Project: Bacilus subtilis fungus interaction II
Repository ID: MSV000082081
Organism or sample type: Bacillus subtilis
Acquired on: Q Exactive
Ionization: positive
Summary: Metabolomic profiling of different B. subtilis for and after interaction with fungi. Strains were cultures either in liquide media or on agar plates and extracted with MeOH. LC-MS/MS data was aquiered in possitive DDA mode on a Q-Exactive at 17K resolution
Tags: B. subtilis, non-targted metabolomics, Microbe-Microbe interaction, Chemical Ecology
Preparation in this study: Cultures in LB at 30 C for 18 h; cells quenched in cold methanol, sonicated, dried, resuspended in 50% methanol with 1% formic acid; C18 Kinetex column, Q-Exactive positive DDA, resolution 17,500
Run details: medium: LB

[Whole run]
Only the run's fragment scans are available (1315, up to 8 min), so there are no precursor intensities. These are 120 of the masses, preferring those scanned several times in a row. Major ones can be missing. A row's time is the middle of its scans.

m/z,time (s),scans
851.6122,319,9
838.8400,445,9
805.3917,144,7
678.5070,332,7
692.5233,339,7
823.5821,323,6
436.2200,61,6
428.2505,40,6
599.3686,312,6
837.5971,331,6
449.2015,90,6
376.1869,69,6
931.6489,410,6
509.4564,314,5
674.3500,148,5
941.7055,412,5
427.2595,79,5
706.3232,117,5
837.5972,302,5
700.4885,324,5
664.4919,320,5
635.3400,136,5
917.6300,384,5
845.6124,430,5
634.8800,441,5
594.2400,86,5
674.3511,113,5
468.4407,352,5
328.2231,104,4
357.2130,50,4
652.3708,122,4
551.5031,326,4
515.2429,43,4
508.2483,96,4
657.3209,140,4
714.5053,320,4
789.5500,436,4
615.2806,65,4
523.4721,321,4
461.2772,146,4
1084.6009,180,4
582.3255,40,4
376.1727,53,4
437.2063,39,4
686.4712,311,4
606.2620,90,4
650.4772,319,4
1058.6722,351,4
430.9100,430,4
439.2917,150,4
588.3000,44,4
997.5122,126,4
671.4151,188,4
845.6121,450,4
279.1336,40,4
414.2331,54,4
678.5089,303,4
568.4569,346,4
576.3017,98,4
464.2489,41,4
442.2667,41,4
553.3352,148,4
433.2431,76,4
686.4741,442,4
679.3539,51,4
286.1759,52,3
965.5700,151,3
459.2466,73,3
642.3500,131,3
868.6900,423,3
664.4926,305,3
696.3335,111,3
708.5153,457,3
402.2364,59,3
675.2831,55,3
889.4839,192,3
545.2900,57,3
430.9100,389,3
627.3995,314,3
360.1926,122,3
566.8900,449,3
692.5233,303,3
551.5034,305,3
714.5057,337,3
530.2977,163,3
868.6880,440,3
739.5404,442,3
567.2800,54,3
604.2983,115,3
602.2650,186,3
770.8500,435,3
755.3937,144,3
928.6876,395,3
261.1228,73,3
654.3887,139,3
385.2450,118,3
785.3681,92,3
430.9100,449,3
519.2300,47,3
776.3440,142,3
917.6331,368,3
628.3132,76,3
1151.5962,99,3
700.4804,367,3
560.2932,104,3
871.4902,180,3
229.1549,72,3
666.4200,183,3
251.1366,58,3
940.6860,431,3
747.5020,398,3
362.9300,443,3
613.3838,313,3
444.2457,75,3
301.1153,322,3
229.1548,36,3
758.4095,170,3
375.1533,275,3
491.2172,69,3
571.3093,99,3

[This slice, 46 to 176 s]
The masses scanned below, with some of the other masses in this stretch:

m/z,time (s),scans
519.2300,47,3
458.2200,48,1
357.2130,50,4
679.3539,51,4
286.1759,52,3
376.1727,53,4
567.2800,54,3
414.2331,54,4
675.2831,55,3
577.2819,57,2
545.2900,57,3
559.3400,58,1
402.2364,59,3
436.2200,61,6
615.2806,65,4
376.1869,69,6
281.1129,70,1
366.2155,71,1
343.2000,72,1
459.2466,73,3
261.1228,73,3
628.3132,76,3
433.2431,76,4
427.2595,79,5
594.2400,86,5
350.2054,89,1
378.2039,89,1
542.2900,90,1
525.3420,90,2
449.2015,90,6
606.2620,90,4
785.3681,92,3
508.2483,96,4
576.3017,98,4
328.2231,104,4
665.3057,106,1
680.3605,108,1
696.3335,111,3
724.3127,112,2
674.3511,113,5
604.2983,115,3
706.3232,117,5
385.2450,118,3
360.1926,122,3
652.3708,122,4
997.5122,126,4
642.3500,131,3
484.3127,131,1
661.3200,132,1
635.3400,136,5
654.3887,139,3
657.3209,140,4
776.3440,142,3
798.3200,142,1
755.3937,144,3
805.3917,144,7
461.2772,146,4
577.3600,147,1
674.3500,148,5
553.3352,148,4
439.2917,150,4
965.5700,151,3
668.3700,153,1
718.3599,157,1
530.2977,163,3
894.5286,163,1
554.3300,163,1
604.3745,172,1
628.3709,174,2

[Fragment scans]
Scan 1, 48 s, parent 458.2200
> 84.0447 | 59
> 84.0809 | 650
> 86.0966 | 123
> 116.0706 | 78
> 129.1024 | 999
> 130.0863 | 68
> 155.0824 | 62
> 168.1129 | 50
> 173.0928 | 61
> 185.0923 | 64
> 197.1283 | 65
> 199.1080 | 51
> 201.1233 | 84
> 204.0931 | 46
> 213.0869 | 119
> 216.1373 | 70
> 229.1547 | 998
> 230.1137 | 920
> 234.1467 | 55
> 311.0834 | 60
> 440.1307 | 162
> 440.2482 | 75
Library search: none. Formula: undetermined. By mass alone: 173.0928 C7H13N2O3+, 168.1129 C8H14N3O+, 130.0863 C6H12NO2+, 129.1024 C6H13N2O+, 116.0706 C5H10NO2+, 86.0966 C5H12N+, 84.0809 C5H10N+, 84.0447 C4H6NO+.

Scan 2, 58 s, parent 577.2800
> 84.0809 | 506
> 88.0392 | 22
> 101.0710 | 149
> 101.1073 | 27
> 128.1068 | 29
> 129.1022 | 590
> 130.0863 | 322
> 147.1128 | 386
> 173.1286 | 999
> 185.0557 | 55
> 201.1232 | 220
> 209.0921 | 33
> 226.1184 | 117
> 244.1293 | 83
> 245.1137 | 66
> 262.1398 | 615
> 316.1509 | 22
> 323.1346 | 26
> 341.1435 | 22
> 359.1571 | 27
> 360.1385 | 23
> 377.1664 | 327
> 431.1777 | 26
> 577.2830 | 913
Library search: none. Formula: undetermined. By mass alone: 173.1286 C8H17N2O2+, 147.1128 C6H15N2O2+, 130.0863 C6H12NO2+, 129.1022 C6H13N2O+, 101.0710 C4H9N2O+, 84.0809 C5H10N+.

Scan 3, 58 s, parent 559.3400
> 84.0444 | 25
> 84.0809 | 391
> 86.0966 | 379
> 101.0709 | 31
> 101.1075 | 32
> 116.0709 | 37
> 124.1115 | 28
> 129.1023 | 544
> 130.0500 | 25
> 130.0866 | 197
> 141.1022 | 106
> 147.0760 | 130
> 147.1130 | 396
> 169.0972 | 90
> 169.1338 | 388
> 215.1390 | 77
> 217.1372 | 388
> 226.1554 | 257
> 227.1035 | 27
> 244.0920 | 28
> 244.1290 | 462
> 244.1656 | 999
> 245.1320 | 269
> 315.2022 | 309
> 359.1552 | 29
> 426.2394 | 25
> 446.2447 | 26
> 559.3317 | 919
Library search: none. Formula: undetermined. By mass alone: 169.1338 C9H17N2O+, 169.0972 C8H13N2O2+, 147.1130 C6H15N2O2+, 147.0760 C5H11N2O3+, 141.1022 C7H13N2O+, 130.0866 C6H12NO2+, 129.1023 C6H13N2O+, 86.0966 C5H12N+, 84.0809 C5H10N+.

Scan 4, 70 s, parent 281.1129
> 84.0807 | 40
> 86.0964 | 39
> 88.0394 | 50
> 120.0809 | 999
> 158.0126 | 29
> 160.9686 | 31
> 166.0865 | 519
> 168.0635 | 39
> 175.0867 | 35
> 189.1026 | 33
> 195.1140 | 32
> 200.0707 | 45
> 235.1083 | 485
[M+H]+ of C13H16N2O5; best candidate, uncertain: beta-aspartyl-phenylalanine, NC(CC(=O)NC(Cc1ccccc1)C(=O)O)C(=O)O. (p = 0.58).
Structure candidates for C13H16N2O5 [M+H]+, most likely first:
- 0.58 beta-aspartyl-phenylalanine, NC(CC(=O)NC(Cc1ccccc1)C(=O)O)C(=O)O
- 0.05 Asp-Phe, NC(CC(=O)O)C(=O)NC(Cc1ccccc1)C(=O)O
- 0.37 none of these
Peaks:
- 84.0807 C5H10N+ (C8H7NO5 lost)
- 88.0394 C3H6NO2+ (C10H11NO3 lost)
- 120.0809 C8H10N+ (C5H7NO5 lost)
- 166.0865 C9H12NO2+ (C4H5NO3 lost)
- 200.0707 C12H10NO2+
- 235.1083 C12H15N2O3+ (CH2O2 lost)

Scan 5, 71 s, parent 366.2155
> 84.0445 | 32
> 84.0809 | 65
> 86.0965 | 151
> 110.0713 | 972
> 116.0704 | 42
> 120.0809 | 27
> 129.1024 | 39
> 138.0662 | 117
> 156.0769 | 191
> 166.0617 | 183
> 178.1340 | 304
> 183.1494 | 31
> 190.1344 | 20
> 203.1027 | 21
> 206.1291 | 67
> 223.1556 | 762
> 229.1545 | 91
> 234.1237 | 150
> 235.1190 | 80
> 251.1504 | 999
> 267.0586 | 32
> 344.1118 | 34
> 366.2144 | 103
Tentatively CC(C)CC(NC(=O)C(N)Cc1cnc[nH]1)C(=O)N1CCCC1C(=O)O or a related isomer (C17H27N5O4, [M+H]+). (p = 0.52).
Structure candidates for C17H27N5O4 [M+H]+, most likely first:
- 0.26 CC(C)CC(NC(=O)C(N)Cc1cnc[nH]1)C(=O)N1CCCC1C(=O)O
- 0.16 CCC(C)C(NC(=O)C(N)Cc1cnc[nH]1)C(=O)N1CCCC1C(=O)O
- 0.58 none of these
Peaks:
- 84.0809 C5H10N+
- 86.0965 C5H12N+
- 110.0713 C5H8N3+
- 116.0704 C5H10NO2+
- 138.0662 C6H8N3O+
- 156.0769 C6H10N3O2+
- 166.0617 C7H8N3O2+
- 178.1340 C10H16N3+ (C7H12N2O4 lost)
- 206.1291 C11H16N3O+ (C6H12N2O3 lost)
- 223.1556 C11H19N4O+ (C6H9NO3 lost)
- 229.1545 C11H21N2O3+ (C6H7N3O lost)
- 234.1237 C12H16N3O2+ (C5H12N2O2 lost)
- 235.1190 C11H15N4O2+ (C6H13NO2 lost)
- 251.1504 C12H19N4O2+ (C5H9NO2 lost)
- 366.2144 C17H28N5O4+ precursor

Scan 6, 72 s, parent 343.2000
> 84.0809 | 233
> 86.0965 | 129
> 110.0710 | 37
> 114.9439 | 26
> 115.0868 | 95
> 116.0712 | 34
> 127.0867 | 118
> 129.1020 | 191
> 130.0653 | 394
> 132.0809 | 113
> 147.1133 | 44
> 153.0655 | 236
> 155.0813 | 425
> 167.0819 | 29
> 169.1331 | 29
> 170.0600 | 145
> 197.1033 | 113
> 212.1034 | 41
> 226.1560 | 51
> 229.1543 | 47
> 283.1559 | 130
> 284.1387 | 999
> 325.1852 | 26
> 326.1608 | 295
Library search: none. Formula: undetermined. By mass alone: 155.0813 C7H11N2O2+, 132.0809 C9H10N+, 130.0653 C9H8N+, 129.1020 C6H13N2O+, 127.0867 C6H11N2O+, 115.0868 C5H11N2O+, 86.0965 C5H12N+, 84.0809 C5H10N+.

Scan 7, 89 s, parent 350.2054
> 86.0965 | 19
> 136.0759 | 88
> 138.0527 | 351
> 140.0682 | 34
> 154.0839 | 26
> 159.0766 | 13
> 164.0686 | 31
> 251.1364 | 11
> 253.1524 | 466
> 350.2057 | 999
Ion C16H29N3NaO4+, likely [M+Na]+ of C16H29N3O4; structure open. (p = 0.99). Class: Carboxylic acids and derivatives.
Structure candidates for C16H29N3O4 [M+Na]+, most likely first:
- 0.22 Val-Leu-Pro, CC(C)CC(NC(=O)C(N)C(C)C)C(=O)N1CCCC1C(=O)O
- 0.14 Val-Ile-Pro, CCC(C)C(NC(=O)C(N)C(C)C)C(=O)N1CCCC1C(=O)O
- 0.64 none of these
Peaks:
- 86.0965 C5H12N+
- 136.0759 C8H10NO+
- 138.0527 C5H9NNaO2+
- 140.0682 C5H11NNaO2+
- 154.0839 C6H13NNaO2+ (C10H16N2O2 lost)
- 164.0686 C7H11NNaO2+ (C9H18N2O2 lost)
- 253.1524 C11H22N2NaO3+ (C5H7NO lost)
- 350.2057 C16H29N3NaO4+ precursor

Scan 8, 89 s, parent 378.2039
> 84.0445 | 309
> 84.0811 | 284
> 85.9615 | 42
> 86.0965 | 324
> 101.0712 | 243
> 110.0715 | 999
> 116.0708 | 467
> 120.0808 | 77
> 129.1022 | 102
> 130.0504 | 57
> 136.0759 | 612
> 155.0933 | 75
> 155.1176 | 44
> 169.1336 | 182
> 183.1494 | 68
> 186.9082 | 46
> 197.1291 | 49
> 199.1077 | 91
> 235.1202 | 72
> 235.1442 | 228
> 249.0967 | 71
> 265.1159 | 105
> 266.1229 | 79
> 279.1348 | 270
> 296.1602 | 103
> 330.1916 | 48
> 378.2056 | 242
Tentatively Tyr-Val-Pro, CC(C)C(NC(=O)C(N)Cc1ccc(O)cc1)C(=O)N1CCCC1C(=O)O or a related isomer (C19H27N3O5, [M+H]+). (p = 0.51). Class: Carboxylic acids and derivatives.
Structure candidates for C19H27N3O5 [M+H]+, most likely first:
- 0.10 Tyr-Val-Pro, CC(C)C(NC(=O)C(N)Cc1ccc(O)cc1)C(=O)N1CCCC1C(=O)O
- 0.09 Val-Tyr-Pro, CC(C)C(N)C(=O)NC(Cc1ccc(O)cc1)C(=O)N1CCCC1C(=O)O
- 0.81 none of these
Peaks:
- 84.0445 C4H6NO+
- 84.0811 C5H10N+
- 86.0965 C5H12N+
- 101.0712 C4H9N2O+
- 110.0715 C5H8N3+
- 116.0708 C5H10NO2+
- 120.0808 C8H10N+
- 129.1022 C6H13N2O+
- 130.0504 C5H8NO3+
- 136.0759 C8H10NO+
- 155.1176 C8H15N2O+
- 169.1336 C9H17N2O+
- 183.1494 C10H19N2O+ (C9H9NO4 lost)
- 197.1291 C10H17N2O2+ (C9H11NO3 lost)
- 199.1077 C9H15N2O3+ (C10H13NO2 lost)
- 235.1442 C13H19N2O2+ (C6H9NO3 lost)
- 279.1348 C14H19N2O4+ (C5H9NO lost)
- 296.1602 C14H22N3O4+ (C5H6O lost)
- 378.2056 C19H28N3O5+ precursor

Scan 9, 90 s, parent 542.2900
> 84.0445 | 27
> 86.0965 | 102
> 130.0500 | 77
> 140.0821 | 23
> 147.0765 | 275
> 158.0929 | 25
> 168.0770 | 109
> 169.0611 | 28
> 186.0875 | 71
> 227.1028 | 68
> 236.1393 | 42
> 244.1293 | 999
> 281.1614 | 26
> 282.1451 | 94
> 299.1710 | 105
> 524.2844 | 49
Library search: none. Tentative formulas, best first: C26H44N3O7S+ 0.36. By mass alone: 168.0770 C7H10N3O2+, 147.0765 C5H11N2O3+, 130.0500 C5H8NO3+, 86.0965 C5H12N+.

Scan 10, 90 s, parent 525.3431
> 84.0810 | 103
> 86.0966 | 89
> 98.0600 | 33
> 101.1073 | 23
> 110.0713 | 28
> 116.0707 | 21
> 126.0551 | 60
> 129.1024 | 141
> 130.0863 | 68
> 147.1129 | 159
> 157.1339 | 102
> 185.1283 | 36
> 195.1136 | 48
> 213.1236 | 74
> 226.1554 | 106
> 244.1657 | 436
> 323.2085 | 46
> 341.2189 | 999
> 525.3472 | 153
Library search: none. Formula: undetermined. By mass alone: 157.1339 C8H17N2O+, 147.1129 C6H15N2O2+, 130.0863 C6H12NO2+, 129.1024 C6H13N2O+, 126.0551 C6H8NO2+, 86.0966 C5H12N+, 84.0810 C5H10N+.

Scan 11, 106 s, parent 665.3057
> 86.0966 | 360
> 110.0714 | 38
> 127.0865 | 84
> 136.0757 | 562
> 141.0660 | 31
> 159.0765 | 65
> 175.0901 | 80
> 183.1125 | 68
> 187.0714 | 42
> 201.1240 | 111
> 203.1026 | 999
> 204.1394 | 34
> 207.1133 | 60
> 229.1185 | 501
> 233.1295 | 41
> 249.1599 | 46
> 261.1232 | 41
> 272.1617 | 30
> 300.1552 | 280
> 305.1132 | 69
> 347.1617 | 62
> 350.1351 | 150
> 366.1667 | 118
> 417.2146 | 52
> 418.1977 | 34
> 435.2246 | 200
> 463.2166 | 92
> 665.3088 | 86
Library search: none. Formula: undetermined. By mass alone: 159.0765 C6H11N2O3+, 136.0757 C8H10NO+, 127.0865 C6H11N2O+, 86.0966 C5H12N+.

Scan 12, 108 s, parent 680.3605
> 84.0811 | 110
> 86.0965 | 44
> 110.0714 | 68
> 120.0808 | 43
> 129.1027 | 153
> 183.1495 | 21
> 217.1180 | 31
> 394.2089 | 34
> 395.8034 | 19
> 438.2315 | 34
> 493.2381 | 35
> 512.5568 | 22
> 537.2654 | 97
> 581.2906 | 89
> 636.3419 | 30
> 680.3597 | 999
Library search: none. Formula: undetermined. By mass alone: 129.1027 C6H13N2O+, 120.0808 C8H10N+, 110.0714 C5H8N3+, 86.0965 C5H12N+, 84.0811 C5H10N+.

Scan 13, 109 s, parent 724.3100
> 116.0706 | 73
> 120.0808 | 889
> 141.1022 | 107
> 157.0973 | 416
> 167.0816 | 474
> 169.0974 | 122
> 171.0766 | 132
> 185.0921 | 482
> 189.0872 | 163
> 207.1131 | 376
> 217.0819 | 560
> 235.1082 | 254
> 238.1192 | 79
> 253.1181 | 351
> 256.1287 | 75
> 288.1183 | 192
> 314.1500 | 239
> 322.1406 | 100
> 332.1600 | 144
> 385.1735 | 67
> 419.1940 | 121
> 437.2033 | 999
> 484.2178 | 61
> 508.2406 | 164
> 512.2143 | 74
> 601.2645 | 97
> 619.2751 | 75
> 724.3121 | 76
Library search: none. Formula: undetermined. By mass alone: 171.0766 C7H11N2O3+, 169.0974 C8H13N2O2+, 167.0816 C8H11N2O2+, 157.0973 C7H13N2O2+, 141.1022 C7H13N2O+, 120.0808 C8H10N+, 116.0706 C5H10NO2+.

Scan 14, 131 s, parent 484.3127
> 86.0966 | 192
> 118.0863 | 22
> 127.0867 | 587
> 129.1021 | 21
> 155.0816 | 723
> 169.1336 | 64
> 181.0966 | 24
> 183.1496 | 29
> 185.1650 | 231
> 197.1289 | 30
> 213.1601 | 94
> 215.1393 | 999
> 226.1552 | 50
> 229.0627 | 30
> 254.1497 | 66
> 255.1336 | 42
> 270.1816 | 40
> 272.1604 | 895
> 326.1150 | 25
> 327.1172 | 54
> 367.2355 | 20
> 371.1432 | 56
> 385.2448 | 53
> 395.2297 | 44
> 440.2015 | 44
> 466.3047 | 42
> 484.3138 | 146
Tentatively CC(C)CC(NC(=O)C(N)C(C)C)C(=O)NCC(=O)N1CCCC1C(=O)NC(C(=O)O)C(C)C or a related isomer (C23H41N5O6, [M+H]+). (p = 0.51). Class: Polypeptides.
Structure candidates for C23H41N5O6 [M+H]+, most likely first:
- 0.20 CC(C)CC(NC(=O)C(N)C(C)C)C(=O)NCC(=O)N1CCCC1C(=O)NC(C(=O)O)C(C)C
- 0.04 CCC(C)C(NC(=O)C(N)C(C)C)C(=O)NCC(=O)N1CCCC1C(=O)NC(C(=O)O)C(C)C (in silico)
- 0.03 CCC(C)C(N)C(=O)NC(C(=O)NCC(=O)N1CCCC1C(=O)NC(C(=O)O)C(C)C)C(C)C (in silico)
- 0.73 none of these
Peaks:
- 86.0966 C5H12N+
- 127.0867 C6H11N2O+
- 155.0816 C7H11N2O2+
- 169.1336 C9H17N2O+
- 185.1650 C10H21N2O+
- 213.1601 C11H21N2O2+
- 215.1393 C10H19N2O3+
- 226.1552 C11H20N3O2+
- 254.1497 C12H20N3O3+
- 255.1336 C12H19N2O4+
- 270.1816 C13H24N3O3+
- 272.1604 C12H22N3O4+
- 385.2448 C18H33N4O5+ (C5H9NO lost)
- 395.2297 C19H31N4O5+ (C4H11NO lost)
- 484.3138 C23H42N5O6+ precursor

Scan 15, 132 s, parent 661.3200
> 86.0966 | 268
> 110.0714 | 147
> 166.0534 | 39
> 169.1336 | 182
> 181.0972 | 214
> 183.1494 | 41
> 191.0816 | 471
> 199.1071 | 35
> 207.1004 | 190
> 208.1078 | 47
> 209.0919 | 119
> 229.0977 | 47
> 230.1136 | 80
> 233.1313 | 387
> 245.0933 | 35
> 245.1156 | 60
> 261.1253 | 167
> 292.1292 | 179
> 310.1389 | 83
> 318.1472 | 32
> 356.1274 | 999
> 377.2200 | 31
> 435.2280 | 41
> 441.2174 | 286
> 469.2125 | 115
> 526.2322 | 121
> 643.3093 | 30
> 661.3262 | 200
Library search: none. Formula: undetermined. By mass alone: 169.1336 C9H17N2O+, 110.0714 C5H8N3+, 86.0966 C5H12N+.

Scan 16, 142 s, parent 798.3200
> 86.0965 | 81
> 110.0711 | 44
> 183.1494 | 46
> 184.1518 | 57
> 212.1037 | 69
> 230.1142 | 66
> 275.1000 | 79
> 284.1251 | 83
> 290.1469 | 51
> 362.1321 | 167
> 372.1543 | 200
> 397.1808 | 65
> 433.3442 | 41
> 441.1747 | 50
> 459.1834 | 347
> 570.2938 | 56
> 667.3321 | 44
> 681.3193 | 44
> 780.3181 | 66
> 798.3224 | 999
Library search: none. Formula: undetermined. By mass alone: 110.0711 C5H8N3+, 86.0965 C5H12N+.

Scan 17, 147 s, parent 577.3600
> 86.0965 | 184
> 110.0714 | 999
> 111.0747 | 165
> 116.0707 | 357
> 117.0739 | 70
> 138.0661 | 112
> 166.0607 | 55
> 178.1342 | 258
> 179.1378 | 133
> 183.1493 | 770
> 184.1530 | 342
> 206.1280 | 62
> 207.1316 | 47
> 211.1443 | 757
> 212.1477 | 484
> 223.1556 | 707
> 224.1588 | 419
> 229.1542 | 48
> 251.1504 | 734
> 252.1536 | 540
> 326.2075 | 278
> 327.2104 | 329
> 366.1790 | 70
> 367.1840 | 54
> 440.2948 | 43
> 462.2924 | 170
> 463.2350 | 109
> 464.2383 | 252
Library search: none. Formula: undetermined. By mass alone: 166.0607 C7H8N3O2+, 138.0661 C6H8N3O+, 116.0707 C5H10NO2+, 110.0714 C5H8N3+, 86.0965 C5H12N+.

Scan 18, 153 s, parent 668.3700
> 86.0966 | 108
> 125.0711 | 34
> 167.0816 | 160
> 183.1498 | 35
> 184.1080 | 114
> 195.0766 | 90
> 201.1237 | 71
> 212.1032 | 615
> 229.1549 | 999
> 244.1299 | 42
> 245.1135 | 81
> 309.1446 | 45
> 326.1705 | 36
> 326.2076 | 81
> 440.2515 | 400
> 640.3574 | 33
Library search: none. Tentative formulas, best first: C40H50N3O6+ 0.14. By mass alone: 167.0816 C8H11N2O2+, 86.0966 C5H12N+.

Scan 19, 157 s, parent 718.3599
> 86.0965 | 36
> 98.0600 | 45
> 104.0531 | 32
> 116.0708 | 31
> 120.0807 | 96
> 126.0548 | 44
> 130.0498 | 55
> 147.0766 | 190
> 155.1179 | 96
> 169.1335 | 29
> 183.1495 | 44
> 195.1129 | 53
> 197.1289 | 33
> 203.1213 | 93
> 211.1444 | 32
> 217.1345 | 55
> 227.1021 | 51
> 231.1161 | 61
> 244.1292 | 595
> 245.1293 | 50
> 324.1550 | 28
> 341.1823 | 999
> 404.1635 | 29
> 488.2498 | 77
Ion C34H52N7O8S+, likely [M+H]+ of C34H51N7O8S; structure open. (p = 0.97). Class: Polypeptides.
Structure candidates for C34H51N7O8S [M+H]+, most likely first:
- 0.06 CCC(C)C(NC(=O)C(N)CSC)C(=O)NC(Cc1ccccc1)C(=O)N1CCCC1C(=O)N1CCCC1C(=O)NC(CCC(N)=O)C(=O)O (in silico)
- 0.05 CSCCC(NC(=O)C(N)C(C)C)C(=O)NC(Cc1ccccc1)C(=O)N1CCCC1C(=O)N1CCCC1C(=O)NC(CCC(N)=O)C(=O)O
- 0.89 none of these
Peaks:
- 98.0600 C5H8NO+
- 120.0807 C8H10N+
- 126.0548 C6H8NO2+
- 130.0498 C5H8NO3+
- 147.0766 C5H11N2O3+
- 155.1179 C8H15N2O+
- 183.1495 C10H19N2O+
- 195.1129 C10H15N2O2+
- 203.1213 C9H19N2OS+
- 217.1345 C13H17N2O+
- 227.1021 C10H15N2O4+
- 244.1292 C10H18N3O4+
- 245.1293 C14H17N2O2+
- 341.1823 C15H25N4O5+

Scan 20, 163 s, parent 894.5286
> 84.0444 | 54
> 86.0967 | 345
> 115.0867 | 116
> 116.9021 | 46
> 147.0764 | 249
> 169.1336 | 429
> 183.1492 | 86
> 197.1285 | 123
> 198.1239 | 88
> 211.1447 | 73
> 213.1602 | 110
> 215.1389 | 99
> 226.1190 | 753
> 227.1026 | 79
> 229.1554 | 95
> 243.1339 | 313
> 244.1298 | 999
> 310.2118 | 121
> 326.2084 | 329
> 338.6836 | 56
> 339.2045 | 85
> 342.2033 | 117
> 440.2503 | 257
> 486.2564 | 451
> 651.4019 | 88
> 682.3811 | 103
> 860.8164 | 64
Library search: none. Formula: undetermined. By mass alone: 169.1336 C9H17N2O+, 147.0764 C5H11N2O3+, 115.0867 C5H11N2O+, 86.0967 C5H12N+, 84.0444 C4H6NO+.

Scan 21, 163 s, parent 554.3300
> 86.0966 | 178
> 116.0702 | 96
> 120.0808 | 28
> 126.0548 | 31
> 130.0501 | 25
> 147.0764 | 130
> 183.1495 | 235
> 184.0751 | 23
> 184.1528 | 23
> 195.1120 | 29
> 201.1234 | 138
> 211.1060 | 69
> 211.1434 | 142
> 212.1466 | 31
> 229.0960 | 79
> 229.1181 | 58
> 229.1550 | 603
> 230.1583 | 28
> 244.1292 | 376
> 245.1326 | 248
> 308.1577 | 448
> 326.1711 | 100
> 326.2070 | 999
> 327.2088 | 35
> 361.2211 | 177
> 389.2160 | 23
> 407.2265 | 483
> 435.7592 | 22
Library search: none. Formula: undetermined. By mass alone: 147.0764 C5H11N2O3+, 116.0702 C5H10NO2+, 86.0966 C5H12N+.

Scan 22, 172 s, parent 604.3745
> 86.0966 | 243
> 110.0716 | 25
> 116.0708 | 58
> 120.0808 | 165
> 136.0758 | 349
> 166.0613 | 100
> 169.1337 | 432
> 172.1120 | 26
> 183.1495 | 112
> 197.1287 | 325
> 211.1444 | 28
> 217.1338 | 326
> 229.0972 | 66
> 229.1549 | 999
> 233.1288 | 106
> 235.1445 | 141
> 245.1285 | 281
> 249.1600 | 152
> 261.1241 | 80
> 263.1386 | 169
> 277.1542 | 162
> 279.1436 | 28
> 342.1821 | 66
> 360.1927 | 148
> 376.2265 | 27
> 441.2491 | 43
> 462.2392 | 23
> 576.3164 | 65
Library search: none. Tentative formulas, best first: C36H50N3O5+ 0.28. By mass alone: 169.1337 C9H17N2O+, 136.0758 C8H10NO+, 120.0808 C8H10N+, 116.0708 C5H10NO2+, 86.0966 C5H12N+.

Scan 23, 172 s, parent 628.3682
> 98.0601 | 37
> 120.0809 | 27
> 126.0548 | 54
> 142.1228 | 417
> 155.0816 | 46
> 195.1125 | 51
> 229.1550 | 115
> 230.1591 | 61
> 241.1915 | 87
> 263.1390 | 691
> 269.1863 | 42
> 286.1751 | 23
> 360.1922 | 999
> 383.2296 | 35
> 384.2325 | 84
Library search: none. Formula: undetermined. By mass alone: 142.1228 C8H16NO+, 126.0548 C6H8NO2+.

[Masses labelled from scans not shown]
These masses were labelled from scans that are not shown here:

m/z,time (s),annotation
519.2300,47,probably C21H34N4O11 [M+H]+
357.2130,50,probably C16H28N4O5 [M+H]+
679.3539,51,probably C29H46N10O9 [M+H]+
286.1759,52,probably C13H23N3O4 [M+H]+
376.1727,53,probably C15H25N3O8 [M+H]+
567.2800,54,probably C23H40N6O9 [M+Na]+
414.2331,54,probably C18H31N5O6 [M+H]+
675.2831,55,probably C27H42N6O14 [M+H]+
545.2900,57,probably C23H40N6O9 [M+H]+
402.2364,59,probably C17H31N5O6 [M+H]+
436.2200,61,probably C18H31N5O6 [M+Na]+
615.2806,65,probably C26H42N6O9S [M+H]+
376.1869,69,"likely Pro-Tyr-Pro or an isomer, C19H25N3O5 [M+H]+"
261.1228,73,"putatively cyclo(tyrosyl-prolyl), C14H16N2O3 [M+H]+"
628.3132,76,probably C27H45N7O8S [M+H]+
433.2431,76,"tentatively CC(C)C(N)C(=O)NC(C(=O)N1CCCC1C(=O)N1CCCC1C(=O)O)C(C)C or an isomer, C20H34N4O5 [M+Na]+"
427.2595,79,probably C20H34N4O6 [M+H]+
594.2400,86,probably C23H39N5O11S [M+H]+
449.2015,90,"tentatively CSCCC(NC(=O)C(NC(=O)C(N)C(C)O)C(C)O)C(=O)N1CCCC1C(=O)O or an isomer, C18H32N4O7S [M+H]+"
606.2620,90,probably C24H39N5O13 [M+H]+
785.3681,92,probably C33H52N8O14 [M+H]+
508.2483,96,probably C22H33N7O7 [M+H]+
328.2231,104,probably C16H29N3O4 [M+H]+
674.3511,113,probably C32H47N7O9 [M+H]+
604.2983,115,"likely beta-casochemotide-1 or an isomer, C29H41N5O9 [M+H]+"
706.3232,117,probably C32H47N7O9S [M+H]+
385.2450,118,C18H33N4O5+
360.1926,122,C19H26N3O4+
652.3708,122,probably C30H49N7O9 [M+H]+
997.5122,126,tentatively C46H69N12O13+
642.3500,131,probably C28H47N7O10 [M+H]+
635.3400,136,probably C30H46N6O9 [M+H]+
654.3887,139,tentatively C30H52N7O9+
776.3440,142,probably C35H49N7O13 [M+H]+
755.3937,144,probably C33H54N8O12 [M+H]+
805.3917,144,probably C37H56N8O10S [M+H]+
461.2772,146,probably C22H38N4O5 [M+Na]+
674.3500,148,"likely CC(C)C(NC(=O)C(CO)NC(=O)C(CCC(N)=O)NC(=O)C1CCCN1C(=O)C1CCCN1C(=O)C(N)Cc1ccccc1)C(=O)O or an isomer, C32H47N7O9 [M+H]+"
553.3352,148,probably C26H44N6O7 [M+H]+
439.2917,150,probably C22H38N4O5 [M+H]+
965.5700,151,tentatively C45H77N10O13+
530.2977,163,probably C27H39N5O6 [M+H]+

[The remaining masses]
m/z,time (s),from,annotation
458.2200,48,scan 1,unknown
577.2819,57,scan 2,unknown
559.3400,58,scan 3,unknown
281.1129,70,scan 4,"tentatively beta-aspartyl-phenylalanine, C13H16N2O5 [M+H]+"
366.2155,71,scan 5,"tentatively CC(C)CC(NC(=O)C(N)Cc1cnc[nH]1)C(=O)N1CCCC1C(=O)O or an isomer, C17H27N5O4 [M+H]+"
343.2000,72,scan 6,unknown
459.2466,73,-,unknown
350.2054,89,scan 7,probably C16H29N3O4 [M+Na]+
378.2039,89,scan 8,"tentatively Tyr-Val-Pro or an isomer, C19H27N3O5 [M+H]+"
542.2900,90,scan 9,unknown
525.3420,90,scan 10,unknown
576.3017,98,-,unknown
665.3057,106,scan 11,unknown
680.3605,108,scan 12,unknown
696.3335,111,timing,probably [M+Na]+ of the molecule that gives 674.3511 (C32H47N7O9)
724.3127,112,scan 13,unknown
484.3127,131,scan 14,"tentatively CC(C)CC(NC(=O)C(N)C(C)C)C(=O)NCC(=O)N1CCCC1C(=O)NC(C(=O)O)C(C)C or an isomer, C23H41N5O6 [M+H]+"
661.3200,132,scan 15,unknown
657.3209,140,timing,probably [M+Na]+ of the molecule that gives 635.3400 (C30H46N6O9)
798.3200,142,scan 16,unknown
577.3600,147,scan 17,unknown
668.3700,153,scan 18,unknown
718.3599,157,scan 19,probably C34H51N7O8S [M+H]+
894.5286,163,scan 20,unknown
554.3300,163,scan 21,unknown
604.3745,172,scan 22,unknown
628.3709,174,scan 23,unknown

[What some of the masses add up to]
- At 113 s, 2 masses probably come from one molecule, C32H47N7O9: 674.3511 [M+H]+ and 696.3335 [M+Na]+.
- At 136 s, 2 masses probably come from one molecule, C30H46N6O9: 635.3400 [M+H]+ and 657.3209 [M+Na]+.